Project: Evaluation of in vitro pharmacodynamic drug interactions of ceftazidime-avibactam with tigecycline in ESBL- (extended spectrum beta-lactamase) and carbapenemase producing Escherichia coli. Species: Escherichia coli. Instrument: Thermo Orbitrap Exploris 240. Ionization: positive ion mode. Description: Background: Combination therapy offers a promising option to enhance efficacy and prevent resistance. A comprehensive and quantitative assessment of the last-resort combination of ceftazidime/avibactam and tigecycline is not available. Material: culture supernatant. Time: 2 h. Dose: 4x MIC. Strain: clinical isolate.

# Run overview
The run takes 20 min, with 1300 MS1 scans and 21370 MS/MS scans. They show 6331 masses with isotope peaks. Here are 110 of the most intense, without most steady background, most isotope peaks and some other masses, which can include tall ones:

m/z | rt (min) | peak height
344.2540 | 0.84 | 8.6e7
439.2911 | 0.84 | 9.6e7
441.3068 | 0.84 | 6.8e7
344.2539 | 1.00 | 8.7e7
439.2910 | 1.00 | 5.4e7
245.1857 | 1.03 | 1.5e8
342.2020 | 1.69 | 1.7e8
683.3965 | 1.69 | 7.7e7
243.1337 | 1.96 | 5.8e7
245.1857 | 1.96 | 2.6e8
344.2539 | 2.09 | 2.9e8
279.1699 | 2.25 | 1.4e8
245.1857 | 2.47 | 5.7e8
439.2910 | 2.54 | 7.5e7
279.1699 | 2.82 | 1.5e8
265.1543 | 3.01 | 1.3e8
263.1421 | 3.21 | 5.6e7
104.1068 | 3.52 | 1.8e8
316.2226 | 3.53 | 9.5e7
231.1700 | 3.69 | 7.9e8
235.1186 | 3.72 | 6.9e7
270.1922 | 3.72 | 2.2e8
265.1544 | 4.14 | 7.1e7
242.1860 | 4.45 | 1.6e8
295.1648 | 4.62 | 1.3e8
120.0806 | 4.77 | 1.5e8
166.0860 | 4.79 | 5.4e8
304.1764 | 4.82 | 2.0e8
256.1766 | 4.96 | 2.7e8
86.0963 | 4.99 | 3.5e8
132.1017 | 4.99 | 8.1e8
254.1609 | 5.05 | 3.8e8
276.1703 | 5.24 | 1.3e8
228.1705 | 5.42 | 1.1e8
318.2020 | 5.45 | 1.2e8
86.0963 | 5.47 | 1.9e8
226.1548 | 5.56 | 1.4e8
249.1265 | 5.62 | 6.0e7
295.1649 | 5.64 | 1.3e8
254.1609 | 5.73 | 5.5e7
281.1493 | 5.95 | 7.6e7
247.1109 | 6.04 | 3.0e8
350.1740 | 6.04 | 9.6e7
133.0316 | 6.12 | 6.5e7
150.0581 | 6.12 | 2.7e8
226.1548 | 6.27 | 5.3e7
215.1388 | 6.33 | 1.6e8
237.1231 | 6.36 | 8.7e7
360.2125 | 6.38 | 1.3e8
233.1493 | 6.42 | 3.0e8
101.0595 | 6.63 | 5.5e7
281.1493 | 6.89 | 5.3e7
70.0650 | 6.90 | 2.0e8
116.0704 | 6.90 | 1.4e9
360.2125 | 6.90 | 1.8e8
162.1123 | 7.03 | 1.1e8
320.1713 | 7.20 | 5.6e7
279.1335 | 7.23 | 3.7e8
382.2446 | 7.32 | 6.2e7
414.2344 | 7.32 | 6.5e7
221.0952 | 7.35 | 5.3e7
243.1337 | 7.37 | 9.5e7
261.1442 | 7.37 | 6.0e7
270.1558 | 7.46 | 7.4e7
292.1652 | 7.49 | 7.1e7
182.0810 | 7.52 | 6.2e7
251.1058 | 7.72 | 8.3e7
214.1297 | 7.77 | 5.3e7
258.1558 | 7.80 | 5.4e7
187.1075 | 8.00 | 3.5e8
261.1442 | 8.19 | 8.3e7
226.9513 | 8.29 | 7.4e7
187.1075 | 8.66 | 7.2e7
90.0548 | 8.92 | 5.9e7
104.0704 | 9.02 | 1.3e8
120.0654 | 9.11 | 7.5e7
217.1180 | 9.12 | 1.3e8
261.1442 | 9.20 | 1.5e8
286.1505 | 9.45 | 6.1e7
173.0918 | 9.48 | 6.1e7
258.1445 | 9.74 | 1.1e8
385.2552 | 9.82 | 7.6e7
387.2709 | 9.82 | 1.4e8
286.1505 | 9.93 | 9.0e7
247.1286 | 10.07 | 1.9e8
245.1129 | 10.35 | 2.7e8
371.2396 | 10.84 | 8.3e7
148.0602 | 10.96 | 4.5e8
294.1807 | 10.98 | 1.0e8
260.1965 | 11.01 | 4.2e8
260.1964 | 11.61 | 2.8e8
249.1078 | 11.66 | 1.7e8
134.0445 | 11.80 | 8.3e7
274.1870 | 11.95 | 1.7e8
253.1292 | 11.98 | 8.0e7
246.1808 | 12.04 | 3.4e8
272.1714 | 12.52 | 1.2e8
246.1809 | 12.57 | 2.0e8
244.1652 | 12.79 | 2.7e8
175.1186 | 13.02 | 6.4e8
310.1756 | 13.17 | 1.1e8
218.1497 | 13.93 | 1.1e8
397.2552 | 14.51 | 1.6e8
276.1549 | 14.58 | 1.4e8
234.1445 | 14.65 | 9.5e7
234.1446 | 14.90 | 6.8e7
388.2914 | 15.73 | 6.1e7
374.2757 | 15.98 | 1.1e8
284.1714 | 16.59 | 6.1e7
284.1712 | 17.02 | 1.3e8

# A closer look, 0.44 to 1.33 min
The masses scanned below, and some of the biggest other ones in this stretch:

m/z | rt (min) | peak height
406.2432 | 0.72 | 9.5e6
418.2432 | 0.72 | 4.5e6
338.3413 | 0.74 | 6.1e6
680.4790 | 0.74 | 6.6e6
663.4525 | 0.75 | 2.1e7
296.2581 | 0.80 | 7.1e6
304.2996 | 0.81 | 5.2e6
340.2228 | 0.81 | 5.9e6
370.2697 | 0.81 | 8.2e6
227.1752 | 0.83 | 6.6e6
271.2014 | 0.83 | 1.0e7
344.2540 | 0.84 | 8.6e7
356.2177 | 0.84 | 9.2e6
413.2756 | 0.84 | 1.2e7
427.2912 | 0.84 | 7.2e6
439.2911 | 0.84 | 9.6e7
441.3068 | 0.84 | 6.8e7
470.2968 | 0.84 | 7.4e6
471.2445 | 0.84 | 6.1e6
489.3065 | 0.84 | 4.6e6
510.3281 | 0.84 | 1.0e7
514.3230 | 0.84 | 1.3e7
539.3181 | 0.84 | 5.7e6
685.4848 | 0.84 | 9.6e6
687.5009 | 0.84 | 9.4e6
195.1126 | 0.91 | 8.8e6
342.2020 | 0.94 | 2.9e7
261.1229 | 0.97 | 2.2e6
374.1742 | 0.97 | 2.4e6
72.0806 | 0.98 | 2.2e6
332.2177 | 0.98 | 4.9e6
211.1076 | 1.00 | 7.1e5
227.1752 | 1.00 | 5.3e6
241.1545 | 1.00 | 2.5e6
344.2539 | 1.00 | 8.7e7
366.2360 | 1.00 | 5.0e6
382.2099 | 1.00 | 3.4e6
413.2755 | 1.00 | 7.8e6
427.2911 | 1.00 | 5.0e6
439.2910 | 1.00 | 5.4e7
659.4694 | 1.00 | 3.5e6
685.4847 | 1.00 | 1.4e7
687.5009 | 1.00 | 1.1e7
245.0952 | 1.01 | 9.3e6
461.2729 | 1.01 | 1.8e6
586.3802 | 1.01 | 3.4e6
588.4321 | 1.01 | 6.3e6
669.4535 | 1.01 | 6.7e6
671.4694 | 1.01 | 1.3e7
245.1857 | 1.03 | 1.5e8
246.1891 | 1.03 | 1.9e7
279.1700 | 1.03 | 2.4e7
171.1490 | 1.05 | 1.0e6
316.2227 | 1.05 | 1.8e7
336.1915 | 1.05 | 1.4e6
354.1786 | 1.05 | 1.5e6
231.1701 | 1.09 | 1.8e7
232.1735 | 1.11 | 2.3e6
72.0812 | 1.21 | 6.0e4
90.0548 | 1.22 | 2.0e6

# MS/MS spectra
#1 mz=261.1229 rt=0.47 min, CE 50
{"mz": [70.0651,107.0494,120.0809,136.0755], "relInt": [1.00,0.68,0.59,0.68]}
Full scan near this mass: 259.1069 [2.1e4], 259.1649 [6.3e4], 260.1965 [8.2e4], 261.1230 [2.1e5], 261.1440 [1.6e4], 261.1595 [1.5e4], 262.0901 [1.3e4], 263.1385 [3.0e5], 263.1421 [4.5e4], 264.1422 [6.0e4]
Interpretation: cyclo(tyrosyl-prolyl), O=C1NC(Cc2ccc(O)cc2)C(=O)N2CCCC12 or a close isomer (C14H16N2O3, [M+H]+). Likely class: Carboxylic acids and derivatives.
Ranked candidates for C14H16N2O3 [M+H]+: cyclo(tyrosyl-prolyl), O=C1NC(Cc2ccc(O)cc2)C(=O)N2CCCC12: 0.48; not listed: 0.52
Fragment ions: 136.0755 = C8H10NO+; 120.0809 = C8H10N+; 107.0494 = C7H7O+; 70.0651 = C4H8N+

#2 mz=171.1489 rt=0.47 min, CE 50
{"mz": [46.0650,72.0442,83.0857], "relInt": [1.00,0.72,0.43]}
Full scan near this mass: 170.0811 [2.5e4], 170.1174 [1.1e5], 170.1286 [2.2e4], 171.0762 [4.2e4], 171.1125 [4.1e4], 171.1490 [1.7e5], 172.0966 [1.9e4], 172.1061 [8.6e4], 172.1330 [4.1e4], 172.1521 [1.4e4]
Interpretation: C9H19N2O+; most likely C9H18N2O as [M+H]+. No structure assigned.
Ranked candidates for C9H18N2O [M+H]+: 3-Cyclohexyl-1,1-dimethylurea, CN(C)C(=O)NC1CCCCC1: 0.10; not listed: 0.90
Fragment ions: 83.0857 = C6H11+ loss of C3H8N2O; 72.0442 = C3H6NO+ loss of C6H13N; 46.0650 = C2H8N+

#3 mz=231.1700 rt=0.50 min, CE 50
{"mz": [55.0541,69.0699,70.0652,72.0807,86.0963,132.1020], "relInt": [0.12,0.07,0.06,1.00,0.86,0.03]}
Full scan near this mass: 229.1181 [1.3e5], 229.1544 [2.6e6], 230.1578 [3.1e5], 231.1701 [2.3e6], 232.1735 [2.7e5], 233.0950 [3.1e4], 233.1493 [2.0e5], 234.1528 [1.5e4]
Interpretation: [M+H]+ of ValylIsoleucine (C11H22N2O3); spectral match. CCC(C)C(NC(=O)C(N)C(C)C)C(=O)O Regioisomers cannot be ruled out by MS2. (Carboxylic acids and derivatives).
Fragment ions: 132.1020 = C6H14NO2+ loss of C5H9NO; 86.0963 = C5H12N+; 72.0807 = C4H10N+; 70.0652 = C4H8N+; 55.0541 = C4H7+

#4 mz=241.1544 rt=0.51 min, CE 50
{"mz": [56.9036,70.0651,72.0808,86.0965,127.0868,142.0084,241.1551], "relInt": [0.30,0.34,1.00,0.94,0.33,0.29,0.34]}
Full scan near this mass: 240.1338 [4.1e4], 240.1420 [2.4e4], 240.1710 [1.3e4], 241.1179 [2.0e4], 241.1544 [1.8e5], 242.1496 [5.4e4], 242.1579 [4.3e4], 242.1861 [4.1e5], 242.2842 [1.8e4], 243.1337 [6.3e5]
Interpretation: Composition C12H21N2O3+; not identified further.
Fragment ions: 241.1551 = precursor; 127.0868 = C6H11N2O+; 86.0965 = C5H12N+; 72.0808 = C4H10N+; 70.0651 = C4H8N+

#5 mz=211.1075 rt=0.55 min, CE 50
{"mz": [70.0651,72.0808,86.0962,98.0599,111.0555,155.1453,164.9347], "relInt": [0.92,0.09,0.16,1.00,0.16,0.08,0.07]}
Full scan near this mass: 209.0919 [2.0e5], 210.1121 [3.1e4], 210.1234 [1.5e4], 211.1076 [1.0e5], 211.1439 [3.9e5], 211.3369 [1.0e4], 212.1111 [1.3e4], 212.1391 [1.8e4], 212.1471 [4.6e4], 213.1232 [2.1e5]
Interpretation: Composition C10H15N2O3+; not identified further.
Ranked candidates for C10H14N2O3 [M+H]+: Cyclic-Pro-hyp, O=C1C2CC(O)CN2C(=O)C2CCCN12: 0.11; not listed: 0.89
Fragment ions: 111.0555 = C5H7N2O+; 98.0599 = C5H8NO+; 86.0962 = C5H12N+; 72.0808 = C4H10N+; 70.0651 = C4H8N+

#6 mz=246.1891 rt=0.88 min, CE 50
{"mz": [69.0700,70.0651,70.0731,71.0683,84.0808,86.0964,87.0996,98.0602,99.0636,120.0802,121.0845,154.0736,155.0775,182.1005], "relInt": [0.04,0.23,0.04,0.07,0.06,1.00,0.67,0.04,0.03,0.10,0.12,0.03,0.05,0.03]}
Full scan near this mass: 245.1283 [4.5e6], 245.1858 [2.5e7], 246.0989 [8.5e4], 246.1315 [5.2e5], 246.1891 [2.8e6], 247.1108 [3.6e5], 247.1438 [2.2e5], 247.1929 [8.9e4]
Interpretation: Composition C12H25N2O3+; not identified further. The selected precursor is its M+1 isotope peak.

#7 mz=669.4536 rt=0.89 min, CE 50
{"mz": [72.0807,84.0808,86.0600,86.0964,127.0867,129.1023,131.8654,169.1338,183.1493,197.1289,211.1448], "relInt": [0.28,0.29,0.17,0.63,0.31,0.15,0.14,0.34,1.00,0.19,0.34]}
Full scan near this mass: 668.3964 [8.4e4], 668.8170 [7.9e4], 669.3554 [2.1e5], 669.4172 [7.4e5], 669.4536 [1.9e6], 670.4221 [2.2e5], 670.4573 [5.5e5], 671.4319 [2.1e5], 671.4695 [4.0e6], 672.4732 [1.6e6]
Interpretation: Best ion formula, uncertain: C33H61N6O8+. This scan alone may not settle the call.
Fragment ions: 211.1448 = C11H19N2O2+; 197.1289 = C10H17N2O2+; 183.1493 = C10H19N2O+; 169.1338 = C9H17N2O+; 129.1023 = C6H13N2O+; 127.0867 = C6H11N2O+; 86.0964 = C5H12N+; 86.0600 = C4H8NO+; 84.0808 = C5H10N+; 72.0807 = C4H10N+

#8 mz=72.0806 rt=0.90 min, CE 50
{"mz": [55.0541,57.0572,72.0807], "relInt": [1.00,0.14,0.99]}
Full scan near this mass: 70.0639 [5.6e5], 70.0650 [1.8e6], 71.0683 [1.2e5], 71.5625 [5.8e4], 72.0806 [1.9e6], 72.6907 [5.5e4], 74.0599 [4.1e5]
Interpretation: Composition C4H10N+; not identified further. Possibly formed in the source.
Fragment ions: 72.0807 = precursor; 55.0541 = C4H7+ loss of NH3

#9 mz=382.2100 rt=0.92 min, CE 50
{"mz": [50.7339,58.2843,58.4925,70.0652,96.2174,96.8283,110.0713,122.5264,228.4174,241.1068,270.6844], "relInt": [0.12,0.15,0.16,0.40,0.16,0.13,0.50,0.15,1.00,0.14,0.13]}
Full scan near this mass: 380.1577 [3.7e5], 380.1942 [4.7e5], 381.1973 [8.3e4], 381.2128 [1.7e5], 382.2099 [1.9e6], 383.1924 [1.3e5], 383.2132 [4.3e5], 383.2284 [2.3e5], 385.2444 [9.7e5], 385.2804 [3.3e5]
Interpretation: Composition C17H33KN3O4+; not identified further. This ion alone may not settle the call. Much of the strong signal is not assigned to this ion.

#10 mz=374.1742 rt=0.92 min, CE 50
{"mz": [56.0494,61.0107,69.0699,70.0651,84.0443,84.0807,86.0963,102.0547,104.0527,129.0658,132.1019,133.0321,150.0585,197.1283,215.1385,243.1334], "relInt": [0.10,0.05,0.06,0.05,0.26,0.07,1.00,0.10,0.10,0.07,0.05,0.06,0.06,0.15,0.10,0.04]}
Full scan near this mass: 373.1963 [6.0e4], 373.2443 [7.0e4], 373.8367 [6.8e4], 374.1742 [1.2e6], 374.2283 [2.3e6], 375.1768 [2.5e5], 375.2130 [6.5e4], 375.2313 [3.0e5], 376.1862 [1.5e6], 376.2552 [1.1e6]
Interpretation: Tentatively Glu-Ile-Met, CCC(C)C(NC(=O)C(N)CCC(=O)O)C(=O)NC(CCSC)C(=O)O or a related isomer (C16H29N3O6S, [M+H-H2O]+). Likely class: Polypeptides. The spectrum may be mixed.
Ranked candidates for C16H29N3O6S [M+H-H2O]+: Glu-Ile-Met, CCC(C)C(NC(=O)C(N)CCC(=O)O)C(=O)NC(CCSC)C(=O)O: 0.12; not listed: 0.88
Fragment ions: 215.1385 = C10H19N2O3+; 197.1283 = C10H17N2O2+; 150.0585 = C5H12NO2S+; 133.0321 = C5H9O2S+; 132.1019 = C6H14NO2+; 129.0658 = C5H9N2O2+; 104.0527 = C4H10NS+; 102.0547 = C4H8NO2+; 86.0963 = C5H12N+; 84.0807 = C5H10N+; 84.0443 = C4H6NO+; 70.0651 = C4H8N+; 69.0699 = C5H9+; 61.0107 = C2H5S+; 56.0494 = C3H6N+

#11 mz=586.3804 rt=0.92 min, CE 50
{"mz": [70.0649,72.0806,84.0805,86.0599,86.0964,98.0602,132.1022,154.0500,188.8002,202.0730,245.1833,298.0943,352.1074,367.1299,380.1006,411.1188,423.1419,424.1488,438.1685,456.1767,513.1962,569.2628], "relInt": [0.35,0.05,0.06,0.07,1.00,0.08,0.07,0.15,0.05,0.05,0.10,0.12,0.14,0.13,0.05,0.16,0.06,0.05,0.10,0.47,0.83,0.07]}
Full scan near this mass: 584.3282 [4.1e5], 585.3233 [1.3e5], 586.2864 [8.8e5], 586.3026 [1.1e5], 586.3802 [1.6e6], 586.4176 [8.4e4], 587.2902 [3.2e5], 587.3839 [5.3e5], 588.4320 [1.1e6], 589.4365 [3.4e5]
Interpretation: Best ion formula, uncertain: C28H52N5O8+. The call may need more than this one scan. Much of the strong signal is not assigned to this ion.

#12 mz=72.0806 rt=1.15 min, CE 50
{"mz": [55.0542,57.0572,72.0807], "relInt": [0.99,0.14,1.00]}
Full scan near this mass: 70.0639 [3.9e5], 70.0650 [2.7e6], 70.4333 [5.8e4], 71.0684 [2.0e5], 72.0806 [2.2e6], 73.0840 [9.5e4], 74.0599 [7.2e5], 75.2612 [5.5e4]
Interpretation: Composition C4H10N+; not identified further. Possibly formed in the source.
Fragment ions: 72.0807 = precursor; 55.0542 = C4H7+ loss of NH3

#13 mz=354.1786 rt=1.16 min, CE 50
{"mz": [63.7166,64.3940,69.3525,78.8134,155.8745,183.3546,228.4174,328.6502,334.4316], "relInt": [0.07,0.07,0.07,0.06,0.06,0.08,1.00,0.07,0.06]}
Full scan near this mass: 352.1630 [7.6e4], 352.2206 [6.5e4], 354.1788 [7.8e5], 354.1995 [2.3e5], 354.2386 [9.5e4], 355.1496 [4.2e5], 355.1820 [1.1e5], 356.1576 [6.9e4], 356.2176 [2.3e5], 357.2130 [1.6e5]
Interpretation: Composition C15H29KN3O4+; not identified further. This ion alone may not settle the call. Much of the strong signal is not assigned to this ion.

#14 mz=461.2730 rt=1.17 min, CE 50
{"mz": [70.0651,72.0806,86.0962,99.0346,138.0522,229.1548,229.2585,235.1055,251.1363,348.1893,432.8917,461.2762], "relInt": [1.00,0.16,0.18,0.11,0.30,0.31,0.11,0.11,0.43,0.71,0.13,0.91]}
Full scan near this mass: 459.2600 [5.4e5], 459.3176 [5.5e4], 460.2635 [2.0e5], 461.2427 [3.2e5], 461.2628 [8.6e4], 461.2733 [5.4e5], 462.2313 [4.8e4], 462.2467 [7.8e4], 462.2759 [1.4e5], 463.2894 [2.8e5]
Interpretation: By mass alone: 86.0962 C5H12N+, 72.0806 C4H10N+, 70.0651 C4H8N+. Commonly read as 86.0962 (leucine or isoleucine immonium), 70.0651 (proline immonium), though other structures fit.

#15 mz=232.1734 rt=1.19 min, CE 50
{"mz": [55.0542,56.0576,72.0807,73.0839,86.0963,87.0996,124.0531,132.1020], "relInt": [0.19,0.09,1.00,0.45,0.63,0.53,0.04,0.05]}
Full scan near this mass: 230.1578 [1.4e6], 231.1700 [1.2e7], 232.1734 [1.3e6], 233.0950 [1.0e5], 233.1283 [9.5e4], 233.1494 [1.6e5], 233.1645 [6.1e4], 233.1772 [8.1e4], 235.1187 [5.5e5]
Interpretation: Tentatively ValylIsoleucine, CCC(C)C(NC(=O)C(N)C(C)C)C(=O)O or a related isomer (C11H22N2O3, [M+H]+). Likely class: Carboxylic acids and derivatives. The selected precursor is its M+1 isotope peak.

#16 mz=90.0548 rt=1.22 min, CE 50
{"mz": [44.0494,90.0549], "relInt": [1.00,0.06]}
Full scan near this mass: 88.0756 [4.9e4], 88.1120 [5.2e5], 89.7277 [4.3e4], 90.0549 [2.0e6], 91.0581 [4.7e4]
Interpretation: C3H8NO2+; most likely C3H7NO2 as [M+H]+. No structure assigned. This scan alone may not settle the call.
Ranked candidates for C3H7NO2 [M+H]+: Alanine, CC(N)C(=O)O: 0.28; not listed: 0.72
Fragment ions: 90.0549 = precursor; 44.0494 = C2H6N+ loss of CH2O2

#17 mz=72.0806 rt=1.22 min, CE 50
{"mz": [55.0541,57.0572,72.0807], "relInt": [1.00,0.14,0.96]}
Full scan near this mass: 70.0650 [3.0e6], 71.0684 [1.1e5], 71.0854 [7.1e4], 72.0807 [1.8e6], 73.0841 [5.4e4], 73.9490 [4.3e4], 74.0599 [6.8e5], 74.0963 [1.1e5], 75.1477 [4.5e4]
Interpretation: Composition C4H10N+; not identified further.
Fragment ions: 72.0807 = precursor; 55.0541 = C4H7+ loss of NH3

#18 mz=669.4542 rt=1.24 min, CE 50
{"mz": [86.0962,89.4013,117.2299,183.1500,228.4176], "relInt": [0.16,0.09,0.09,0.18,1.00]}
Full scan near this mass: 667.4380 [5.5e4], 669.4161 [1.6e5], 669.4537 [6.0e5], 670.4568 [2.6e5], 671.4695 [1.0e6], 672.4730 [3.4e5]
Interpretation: Best ion formula, uncertain: C33H61N6O8+. This scan alone may not settle the call. Much of the strong signal is not assigned to this ion.

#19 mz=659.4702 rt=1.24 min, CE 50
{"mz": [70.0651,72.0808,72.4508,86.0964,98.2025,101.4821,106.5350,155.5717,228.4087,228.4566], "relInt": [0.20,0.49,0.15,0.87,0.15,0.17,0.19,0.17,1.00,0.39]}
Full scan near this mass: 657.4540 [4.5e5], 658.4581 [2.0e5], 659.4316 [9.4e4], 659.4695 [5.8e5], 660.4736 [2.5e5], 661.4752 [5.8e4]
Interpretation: Best ion formula, uncertain: C32H63N6O8+. This scan alone may not settle the call. Much of the strong signal is not assigned to this ion.

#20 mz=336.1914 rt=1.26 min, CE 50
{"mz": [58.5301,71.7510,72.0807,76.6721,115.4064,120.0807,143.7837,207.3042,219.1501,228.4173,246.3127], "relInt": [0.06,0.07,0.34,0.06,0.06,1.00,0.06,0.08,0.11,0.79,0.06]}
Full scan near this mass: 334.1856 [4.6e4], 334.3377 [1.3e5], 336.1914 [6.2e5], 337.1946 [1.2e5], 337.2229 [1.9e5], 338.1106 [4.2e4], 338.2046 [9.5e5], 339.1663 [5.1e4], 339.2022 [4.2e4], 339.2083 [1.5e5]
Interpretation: C17H26N3O4+; most likely C17H25N3O4 as [M+H]+. No structure assigned.
Ranked candidates for C17H25N3O4 [M+H]+: Phe-Val-Ala, CC(NC(=O)C(NC(=O)C(N)Cc1ccccc1)C(C)C)C(=O)O: 0.12; Val-Phe-Ala, CC(NC(=O)C(Cc1ccccc1)NC(=O)C(N)C(C)C)C(=O)O: 0.08; not listed: 0.80
Fragment ions: 120.0807 = C8H10N+; 72.0807 = C4H10N+

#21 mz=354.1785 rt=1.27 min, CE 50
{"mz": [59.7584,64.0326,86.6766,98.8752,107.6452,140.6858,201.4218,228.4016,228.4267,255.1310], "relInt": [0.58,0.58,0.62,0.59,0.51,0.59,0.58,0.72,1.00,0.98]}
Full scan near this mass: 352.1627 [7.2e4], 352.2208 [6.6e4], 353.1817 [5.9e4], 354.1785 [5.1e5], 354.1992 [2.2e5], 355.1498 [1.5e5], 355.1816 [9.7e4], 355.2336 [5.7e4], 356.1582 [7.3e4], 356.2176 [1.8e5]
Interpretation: Composition C15H29KN3O4+; not identified further. This ion alone may not settle the call. Much of the strong signal is not assigned to this ion.

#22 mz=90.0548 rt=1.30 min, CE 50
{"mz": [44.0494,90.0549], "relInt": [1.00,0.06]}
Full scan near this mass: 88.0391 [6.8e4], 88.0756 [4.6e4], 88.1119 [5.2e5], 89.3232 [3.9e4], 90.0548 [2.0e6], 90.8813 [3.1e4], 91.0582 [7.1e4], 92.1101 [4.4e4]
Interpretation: C3H8NO2+; most likely C3H7NO2 as [M+H]+. No structure assigned. This scan alone may not settle the call.
Fragment ions: 90.0549 = precursor; 44.0494 = C2H6N+ loss of CH2O2

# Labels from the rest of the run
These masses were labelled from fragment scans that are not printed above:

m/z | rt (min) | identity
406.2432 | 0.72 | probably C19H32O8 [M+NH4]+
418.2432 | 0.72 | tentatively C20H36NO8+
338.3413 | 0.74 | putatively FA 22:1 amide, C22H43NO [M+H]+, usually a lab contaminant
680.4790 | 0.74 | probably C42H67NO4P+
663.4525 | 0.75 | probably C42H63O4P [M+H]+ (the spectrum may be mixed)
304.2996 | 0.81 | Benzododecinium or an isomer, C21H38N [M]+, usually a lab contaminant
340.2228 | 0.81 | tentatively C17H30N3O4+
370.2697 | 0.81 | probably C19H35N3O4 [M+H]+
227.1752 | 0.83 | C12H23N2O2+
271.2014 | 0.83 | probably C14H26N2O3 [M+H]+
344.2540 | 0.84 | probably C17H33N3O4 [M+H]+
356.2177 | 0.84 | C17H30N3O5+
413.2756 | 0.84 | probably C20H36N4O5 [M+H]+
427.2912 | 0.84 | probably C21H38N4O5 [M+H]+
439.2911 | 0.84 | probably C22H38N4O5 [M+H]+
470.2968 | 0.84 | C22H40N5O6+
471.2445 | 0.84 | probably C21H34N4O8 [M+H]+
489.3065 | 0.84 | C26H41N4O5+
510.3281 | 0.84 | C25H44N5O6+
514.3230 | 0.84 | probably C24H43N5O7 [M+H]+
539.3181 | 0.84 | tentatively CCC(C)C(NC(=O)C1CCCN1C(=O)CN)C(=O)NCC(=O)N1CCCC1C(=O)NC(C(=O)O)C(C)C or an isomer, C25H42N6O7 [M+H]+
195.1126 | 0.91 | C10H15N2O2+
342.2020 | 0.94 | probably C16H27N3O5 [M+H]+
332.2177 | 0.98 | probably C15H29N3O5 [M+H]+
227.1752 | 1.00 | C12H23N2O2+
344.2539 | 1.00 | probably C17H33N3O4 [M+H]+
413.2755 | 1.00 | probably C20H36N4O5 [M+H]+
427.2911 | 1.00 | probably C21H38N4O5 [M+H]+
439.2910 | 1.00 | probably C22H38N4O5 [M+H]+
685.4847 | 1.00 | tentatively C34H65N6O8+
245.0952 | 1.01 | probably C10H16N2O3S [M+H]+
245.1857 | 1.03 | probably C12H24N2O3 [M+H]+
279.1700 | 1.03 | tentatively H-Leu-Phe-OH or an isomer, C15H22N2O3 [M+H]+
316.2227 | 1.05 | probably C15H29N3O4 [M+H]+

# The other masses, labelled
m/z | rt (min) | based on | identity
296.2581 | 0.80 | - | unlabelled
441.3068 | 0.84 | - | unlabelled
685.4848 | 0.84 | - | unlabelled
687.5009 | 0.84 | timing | probably [2M+H]+ of the molecule that gives 344.2540 (C17H33N3O4)
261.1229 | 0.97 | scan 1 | cyclo(tyrosyl-prolyl) or an isomer, C14H16N2O3 [M+H]+
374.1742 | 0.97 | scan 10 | tentatively Glu-Ile-Met or an isomer, C16H29N3O6S [M+H-H2O]+ (the spectrum may be mixed)
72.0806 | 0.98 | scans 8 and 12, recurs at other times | C4H10N+ (perhaps background, or a peak's tail)
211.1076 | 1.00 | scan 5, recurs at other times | C10H15N2O3+ (perhaps background, or a peak's tail)
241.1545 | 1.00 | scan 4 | C12H21N2O3+
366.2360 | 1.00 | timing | probably [M+Na]+ of the molecule that gives 344.2539 (C17H33N3O4)
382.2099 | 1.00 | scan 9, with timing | probably [M+K]+ of the molecule that gives 344.2539 (C17H33N3O4)
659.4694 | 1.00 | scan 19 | tentatively C32H63N6O8+ (the spectrum may be mixed)
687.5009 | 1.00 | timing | probably [2M+H]+ of the molecule that gives 344.2539 (C17H33N3O4)
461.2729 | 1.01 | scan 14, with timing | probably [M+Na]+ of the molecule that gives 439.2910 (C22H38N4O5)
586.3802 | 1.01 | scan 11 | tentatively C28H52N5O8+ (the spectrum may be mixed)
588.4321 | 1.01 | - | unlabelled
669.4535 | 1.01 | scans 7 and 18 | tentatively C33H61N6O8+
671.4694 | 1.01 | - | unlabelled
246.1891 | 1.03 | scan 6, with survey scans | probably an isotope peak of 245.1857
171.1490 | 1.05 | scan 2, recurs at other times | probably C9H18N2O [M+H]+ (perhaps background, or a peak's tail)
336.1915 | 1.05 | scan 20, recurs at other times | probably C17H25N3O4 [M+H]+ (perhaps background, or a peak's tail)
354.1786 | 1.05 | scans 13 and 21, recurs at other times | probably C15H29KN3O4+ (the spectrum may be mixed) (perhaps background, or a peak's tail)
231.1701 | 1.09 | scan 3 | putatively ValylIsoleucine or an isomer, C11H22N2O3 [M+H]+
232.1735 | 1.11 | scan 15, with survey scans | probably an isotope peak of 231.1701
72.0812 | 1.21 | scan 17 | C4H10N+
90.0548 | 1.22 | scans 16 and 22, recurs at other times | probably C3H7NO2 [M+H]+ (perhaps background, or a peak's tail)

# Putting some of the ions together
- At 0.84 min, 2 masses probably come from one molecule, C17H33N3O4: 344.2540 [M+H]+ and 687.5009 [2M+H]+.
- At 1.00 min, 4 masses probably come from one molecule, C17H33N3O4: 344.2539 [M+H]+, 366.2360 [M+Na]+, 382.2099 [M+K]+ and 687.5009 [2M+H]+.
- At 1.00 min, 2 masses probably come from one molecule, C22H38N4O5: 439.2910 [M+H]+ and 461.2729 [M+Na]+.